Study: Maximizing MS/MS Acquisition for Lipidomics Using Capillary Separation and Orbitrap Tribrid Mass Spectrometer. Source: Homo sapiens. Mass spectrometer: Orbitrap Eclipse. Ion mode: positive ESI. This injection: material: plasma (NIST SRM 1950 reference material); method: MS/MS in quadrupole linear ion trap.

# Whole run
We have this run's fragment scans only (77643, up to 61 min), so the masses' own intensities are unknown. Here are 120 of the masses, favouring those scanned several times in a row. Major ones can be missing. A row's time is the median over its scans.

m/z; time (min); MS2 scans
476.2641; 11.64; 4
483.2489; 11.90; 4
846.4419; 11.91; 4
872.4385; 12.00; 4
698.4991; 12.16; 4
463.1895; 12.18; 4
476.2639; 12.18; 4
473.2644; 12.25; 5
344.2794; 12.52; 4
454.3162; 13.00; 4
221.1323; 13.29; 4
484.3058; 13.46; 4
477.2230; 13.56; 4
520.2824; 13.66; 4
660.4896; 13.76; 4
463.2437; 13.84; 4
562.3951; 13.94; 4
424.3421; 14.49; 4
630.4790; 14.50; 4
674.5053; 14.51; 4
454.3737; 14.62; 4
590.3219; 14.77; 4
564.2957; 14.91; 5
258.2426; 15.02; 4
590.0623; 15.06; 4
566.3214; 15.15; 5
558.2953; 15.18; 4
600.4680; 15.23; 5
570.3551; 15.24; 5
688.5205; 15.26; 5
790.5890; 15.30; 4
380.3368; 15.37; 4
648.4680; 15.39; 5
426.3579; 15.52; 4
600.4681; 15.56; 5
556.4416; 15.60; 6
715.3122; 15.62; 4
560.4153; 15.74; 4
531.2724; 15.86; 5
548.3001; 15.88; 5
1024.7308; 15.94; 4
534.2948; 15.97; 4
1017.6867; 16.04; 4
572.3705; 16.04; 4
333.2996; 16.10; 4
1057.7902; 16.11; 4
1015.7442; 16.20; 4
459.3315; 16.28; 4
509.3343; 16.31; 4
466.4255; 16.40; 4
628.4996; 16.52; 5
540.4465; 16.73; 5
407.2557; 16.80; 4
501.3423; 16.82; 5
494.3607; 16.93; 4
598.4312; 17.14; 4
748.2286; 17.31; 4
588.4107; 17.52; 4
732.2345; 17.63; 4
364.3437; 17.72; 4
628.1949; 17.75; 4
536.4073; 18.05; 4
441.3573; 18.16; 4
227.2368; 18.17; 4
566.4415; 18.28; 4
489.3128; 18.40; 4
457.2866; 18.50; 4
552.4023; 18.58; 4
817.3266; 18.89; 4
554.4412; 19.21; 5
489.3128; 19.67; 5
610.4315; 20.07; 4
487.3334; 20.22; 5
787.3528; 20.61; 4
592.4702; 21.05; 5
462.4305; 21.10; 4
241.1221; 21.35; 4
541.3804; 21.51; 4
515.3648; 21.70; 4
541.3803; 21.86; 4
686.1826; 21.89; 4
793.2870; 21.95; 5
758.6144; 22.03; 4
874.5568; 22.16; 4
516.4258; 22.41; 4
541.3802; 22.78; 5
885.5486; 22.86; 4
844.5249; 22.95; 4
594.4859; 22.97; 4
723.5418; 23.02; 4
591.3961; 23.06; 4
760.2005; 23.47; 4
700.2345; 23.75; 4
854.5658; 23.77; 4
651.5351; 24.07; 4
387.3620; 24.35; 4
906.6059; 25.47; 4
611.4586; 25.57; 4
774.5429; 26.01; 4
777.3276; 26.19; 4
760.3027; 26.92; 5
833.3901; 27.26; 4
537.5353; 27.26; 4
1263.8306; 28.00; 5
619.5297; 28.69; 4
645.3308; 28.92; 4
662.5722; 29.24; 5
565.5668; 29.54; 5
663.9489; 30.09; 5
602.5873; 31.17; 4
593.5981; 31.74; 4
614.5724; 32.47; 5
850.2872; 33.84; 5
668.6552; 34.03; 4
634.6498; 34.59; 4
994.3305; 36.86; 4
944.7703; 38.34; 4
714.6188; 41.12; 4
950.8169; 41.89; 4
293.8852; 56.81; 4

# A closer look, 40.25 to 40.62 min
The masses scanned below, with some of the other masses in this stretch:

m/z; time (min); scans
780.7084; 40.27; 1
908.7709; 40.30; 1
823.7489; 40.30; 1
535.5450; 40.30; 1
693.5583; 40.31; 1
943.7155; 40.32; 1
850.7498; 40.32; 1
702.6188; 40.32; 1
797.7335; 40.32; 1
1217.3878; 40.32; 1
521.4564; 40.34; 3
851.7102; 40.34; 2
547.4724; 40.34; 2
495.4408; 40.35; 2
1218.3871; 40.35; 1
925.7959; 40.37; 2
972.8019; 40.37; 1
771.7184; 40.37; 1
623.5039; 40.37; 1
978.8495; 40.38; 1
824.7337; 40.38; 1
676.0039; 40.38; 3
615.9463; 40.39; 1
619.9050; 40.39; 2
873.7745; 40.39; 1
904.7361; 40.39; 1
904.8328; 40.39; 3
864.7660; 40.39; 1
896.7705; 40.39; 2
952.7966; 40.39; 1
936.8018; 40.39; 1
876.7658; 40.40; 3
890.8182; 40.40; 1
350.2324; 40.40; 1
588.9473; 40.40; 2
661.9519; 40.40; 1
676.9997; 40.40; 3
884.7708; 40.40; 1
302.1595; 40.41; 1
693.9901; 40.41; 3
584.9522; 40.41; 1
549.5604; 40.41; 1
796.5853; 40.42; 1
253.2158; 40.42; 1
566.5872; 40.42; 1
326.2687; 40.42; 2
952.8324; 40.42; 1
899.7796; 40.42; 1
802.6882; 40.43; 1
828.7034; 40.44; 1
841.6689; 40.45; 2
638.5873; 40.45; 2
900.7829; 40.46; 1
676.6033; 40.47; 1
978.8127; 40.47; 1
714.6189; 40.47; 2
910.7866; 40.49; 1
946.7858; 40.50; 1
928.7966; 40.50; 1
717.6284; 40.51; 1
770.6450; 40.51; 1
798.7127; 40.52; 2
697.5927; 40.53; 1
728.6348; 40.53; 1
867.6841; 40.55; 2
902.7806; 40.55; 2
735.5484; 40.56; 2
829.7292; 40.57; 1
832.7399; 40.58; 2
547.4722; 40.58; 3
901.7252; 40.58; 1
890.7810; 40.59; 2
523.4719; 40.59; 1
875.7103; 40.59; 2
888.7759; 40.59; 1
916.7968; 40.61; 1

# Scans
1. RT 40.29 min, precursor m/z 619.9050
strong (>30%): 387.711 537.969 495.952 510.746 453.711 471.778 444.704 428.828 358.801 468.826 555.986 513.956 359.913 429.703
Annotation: Reads as inorganic or metal-containing ion.

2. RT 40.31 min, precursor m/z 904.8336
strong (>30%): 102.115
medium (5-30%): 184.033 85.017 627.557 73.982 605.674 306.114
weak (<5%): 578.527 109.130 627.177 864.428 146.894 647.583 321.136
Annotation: Tentative composition C57H110NO6+.

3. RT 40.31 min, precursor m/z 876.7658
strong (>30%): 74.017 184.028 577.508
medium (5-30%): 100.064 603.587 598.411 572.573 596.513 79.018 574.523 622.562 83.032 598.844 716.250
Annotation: Tentative composition C54H102NO7+. Another ion of the same compound would help confirm this. Some main peaks are unassigned, so the spectrum may be mixed.

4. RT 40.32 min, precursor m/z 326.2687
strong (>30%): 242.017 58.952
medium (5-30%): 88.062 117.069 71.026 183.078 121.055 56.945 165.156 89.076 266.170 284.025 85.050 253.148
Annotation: Tentative composition C19H36NO3+. Some main peaks are unassigned, so the spectrum may be mixed.

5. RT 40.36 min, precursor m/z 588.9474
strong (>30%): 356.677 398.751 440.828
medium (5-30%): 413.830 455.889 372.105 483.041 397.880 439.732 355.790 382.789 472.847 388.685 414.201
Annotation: Reads as inorganic or metal-containing ion.

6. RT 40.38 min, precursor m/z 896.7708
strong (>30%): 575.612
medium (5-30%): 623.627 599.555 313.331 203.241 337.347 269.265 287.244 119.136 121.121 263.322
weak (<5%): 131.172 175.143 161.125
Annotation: Tentative composition C57H102NO6+.

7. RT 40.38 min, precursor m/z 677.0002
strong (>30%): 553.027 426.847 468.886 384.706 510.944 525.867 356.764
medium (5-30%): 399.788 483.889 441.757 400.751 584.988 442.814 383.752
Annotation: Reads as inorganic or metal-containing ion.

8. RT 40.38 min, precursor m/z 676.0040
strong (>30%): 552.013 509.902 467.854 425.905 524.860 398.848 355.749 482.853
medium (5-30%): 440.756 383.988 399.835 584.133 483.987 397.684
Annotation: Reads as inorganic or metal-containing ion.

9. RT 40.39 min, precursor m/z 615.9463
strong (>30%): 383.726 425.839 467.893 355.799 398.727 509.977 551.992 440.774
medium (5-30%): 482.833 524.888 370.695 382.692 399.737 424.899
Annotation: Reads as inorganic or metal-containing ion.

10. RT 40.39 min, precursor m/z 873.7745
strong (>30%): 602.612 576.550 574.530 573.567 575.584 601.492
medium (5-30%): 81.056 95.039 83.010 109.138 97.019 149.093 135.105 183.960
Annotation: Tentative composition C55H102NO6+. The selected precursor is its M+1 isotope peak.

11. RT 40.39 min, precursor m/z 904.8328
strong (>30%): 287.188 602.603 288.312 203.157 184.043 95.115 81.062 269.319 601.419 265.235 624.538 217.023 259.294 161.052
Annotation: Tentative composition C57H110NO6+. Some main peaks are unassigned, so the spectrum may be mixed.

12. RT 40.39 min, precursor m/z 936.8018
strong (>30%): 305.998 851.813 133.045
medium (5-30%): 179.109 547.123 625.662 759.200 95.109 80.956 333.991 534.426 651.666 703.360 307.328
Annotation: Tentative composition C60H106NO6+. Some main peaks are unassigned, so the spectrum may be mixed.

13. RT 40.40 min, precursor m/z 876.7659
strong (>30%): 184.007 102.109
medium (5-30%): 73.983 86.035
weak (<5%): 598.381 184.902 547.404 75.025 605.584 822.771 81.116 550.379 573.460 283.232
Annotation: Tentative composition C54H102NO7+. Another ion of the same compound would help confirm this. Some main peaks are unassigned, so the spectrum may be mixed.

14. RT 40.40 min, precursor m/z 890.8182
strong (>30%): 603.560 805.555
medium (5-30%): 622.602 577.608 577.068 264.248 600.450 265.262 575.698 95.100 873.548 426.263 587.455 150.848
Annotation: Tentative composition C56H108NO6+.

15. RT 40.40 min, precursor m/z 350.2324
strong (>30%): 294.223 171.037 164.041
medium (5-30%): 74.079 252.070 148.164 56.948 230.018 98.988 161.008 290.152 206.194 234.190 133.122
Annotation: Tentative composition C20H32NO4+. Some main peaks are unassigned, so the spectrum may be mixed.

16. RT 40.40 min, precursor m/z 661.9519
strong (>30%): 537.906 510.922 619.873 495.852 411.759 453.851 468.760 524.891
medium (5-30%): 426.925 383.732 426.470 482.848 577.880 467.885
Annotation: Reads as inorganic or metal-containing ion.

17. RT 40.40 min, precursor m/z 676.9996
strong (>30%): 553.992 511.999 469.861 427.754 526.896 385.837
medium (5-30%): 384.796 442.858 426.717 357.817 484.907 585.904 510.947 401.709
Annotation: Reads as inorganic or metal-containing ion.

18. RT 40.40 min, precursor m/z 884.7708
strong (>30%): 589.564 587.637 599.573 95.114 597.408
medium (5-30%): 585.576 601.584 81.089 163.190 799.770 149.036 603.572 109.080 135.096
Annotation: Ion formula C56H102NO6+; adduct and structure open.

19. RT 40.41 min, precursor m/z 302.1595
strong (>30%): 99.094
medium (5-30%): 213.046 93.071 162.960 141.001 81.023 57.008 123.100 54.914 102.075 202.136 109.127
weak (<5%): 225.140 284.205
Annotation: Ion formula C14H24NO6+; adduct and structure open. A better scan would help confirm this. Some main peaks are unassigned, so the spectrum may be mixed.

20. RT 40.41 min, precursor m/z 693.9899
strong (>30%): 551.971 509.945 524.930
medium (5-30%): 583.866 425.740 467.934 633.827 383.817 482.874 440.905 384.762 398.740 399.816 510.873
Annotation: Reads as inorganic or metal-containing ion.

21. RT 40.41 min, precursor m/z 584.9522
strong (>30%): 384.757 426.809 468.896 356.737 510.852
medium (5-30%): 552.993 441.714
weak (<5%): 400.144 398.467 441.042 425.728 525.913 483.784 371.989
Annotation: Reads as inorganic or metal-containing ion.

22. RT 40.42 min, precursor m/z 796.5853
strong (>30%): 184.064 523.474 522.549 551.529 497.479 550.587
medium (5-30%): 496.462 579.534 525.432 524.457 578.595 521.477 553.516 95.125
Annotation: Tentative composition C45H83NO8P+.
Fragment ions:
579.534 C37H71O4+
553.516 C35H69O4+
523.474 C36H61NO+•

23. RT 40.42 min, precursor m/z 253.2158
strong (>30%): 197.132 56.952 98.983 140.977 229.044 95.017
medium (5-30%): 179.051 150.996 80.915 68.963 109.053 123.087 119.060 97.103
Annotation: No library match. No formula scored well.

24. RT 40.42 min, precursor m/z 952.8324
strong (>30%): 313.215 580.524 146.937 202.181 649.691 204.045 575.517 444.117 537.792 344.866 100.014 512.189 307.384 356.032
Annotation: Tentative composition C61H110NO6+.

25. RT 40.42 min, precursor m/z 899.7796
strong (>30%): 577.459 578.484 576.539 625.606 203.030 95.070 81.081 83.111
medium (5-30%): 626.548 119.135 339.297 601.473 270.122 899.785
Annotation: Tentative composition C56H103N2O6+. Another ion of the same compound would help confirm this. Some main peaks are unassigned, so the spectrum may be mixed.

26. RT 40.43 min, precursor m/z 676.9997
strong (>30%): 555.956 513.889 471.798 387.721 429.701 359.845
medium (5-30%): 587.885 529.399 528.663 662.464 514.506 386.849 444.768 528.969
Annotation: Reads as inorganic or metal-containing ion.

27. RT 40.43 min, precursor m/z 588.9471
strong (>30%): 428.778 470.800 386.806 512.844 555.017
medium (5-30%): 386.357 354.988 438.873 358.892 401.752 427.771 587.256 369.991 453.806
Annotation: Reads as inorganic or metal-containing ion.

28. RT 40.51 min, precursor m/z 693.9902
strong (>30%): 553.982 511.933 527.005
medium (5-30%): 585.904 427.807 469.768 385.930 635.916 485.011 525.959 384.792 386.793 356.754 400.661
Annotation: Reads as inorganic or metal-containing ion.

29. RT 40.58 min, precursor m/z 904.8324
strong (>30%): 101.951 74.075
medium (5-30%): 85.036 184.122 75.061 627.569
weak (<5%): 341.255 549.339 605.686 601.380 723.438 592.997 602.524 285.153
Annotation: Tentative composition C57H110NO6+. Some main peaks are unassigned, so the spectrum may be mixed.

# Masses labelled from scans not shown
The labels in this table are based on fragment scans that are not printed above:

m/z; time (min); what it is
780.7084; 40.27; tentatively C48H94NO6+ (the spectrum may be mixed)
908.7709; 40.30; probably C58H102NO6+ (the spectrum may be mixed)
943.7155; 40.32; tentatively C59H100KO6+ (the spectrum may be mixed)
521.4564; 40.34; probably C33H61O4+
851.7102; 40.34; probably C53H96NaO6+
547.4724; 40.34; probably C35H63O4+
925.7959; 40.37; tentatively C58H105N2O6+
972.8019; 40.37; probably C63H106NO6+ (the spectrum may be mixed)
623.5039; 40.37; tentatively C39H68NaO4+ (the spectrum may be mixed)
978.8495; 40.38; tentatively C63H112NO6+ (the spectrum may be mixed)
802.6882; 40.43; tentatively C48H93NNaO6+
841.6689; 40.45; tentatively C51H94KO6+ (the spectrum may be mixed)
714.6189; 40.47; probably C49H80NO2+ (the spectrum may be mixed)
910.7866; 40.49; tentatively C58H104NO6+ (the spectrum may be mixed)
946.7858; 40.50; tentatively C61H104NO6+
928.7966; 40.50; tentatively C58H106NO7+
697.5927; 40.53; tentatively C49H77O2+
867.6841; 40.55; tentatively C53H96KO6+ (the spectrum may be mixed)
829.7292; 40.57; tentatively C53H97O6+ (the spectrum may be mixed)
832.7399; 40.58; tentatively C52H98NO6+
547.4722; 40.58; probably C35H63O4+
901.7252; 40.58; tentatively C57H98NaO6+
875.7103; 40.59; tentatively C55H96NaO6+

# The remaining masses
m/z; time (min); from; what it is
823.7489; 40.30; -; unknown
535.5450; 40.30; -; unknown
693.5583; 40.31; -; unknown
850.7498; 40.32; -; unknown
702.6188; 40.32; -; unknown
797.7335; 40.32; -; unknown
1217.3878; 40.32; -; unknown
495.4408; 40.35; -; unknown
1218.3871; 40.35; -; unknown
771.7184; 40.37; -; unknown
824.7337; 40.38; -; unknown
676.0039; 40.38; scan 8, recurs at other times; probably an inorganic or metal-containing ion (perhaps background, or a peak's tail)
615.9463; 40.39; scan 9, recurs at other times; probably an inorganic or metal-containing ion (perhaps background, or a peak's tail)
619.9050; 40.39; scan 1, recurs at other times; probably an inorganic or metal-containing ion (perhaps background, or a peak's tail)
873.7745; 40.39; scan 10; perhaps an isotope peak of C55H102NO6+
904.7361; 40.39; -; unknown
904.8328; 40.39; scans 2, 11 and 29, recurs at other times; tentatively C57H110NO6+ (perhaps background, or a peak's tail)
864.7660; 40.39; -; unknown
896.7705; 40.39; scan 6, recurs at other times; tentatively C57H102NO6+ (perhaps background, or a peak's tail)
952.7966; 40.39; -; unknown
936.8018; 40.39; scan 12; tentatively C60H106NO6+ (the spectrum may be mixed)
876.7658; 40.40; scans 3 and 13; tentatively C54H102NO7+ (the spectrum may be mixed)
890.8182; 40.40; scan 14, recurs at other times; tentatively C56H108NO6+ (perhaps background, or a peak's tail)
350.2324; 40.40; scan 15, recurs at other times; tentatively C20H32NO4+ (the spectrum may be mixed) (perhaps background, or a peak's tail)
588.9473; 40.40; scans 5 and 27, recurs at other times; probably an inorganic or metal-containing ion (perhaps background, or a peak's tail)
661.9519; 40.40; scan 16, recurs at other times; probably an inorganic or metal-containing ion (perhaps background, or a peak's tail)
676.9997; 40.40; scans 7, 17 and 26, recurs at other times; probably an inorganic or metal-containing ion (perhaps background, or a peak's tail)
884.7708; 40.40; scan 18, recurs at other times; probably C56H102NO6+ (perhaps background, or a peak's tail)
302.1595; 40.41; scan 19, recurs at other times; probably C14H24NO6+ (the spectrum may be mixed) (perhaps background, or a peak's tail)
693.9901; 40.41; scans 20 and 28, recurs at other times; probably an inorganic or metal-containing ion (perhaps background, or a peak's tail)
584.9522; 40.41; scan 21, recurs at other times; probably an inorganic or metal-containing ion (perhaps background, or a peak's tail)
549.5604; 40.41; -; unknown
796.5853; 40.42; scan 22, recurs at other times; tentatively C45H83NO8P+ (perhaps background, or a peak's tail)
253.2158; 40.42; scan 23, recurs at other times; unknown (perhaps background, or a peak's tail)
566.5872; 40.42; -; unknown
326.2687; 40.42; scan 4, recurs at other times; tentatively C19H36NO3+ (the spectrum may be mixed) (perhaps background, or a peak's tail)
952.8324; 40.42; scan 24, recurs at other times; tentatively C61H110NO6+ (perhaps background, or a peak's tail)
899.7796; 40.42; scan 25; tentatively C56H103N2O6+ (the spectrum may be mixed)
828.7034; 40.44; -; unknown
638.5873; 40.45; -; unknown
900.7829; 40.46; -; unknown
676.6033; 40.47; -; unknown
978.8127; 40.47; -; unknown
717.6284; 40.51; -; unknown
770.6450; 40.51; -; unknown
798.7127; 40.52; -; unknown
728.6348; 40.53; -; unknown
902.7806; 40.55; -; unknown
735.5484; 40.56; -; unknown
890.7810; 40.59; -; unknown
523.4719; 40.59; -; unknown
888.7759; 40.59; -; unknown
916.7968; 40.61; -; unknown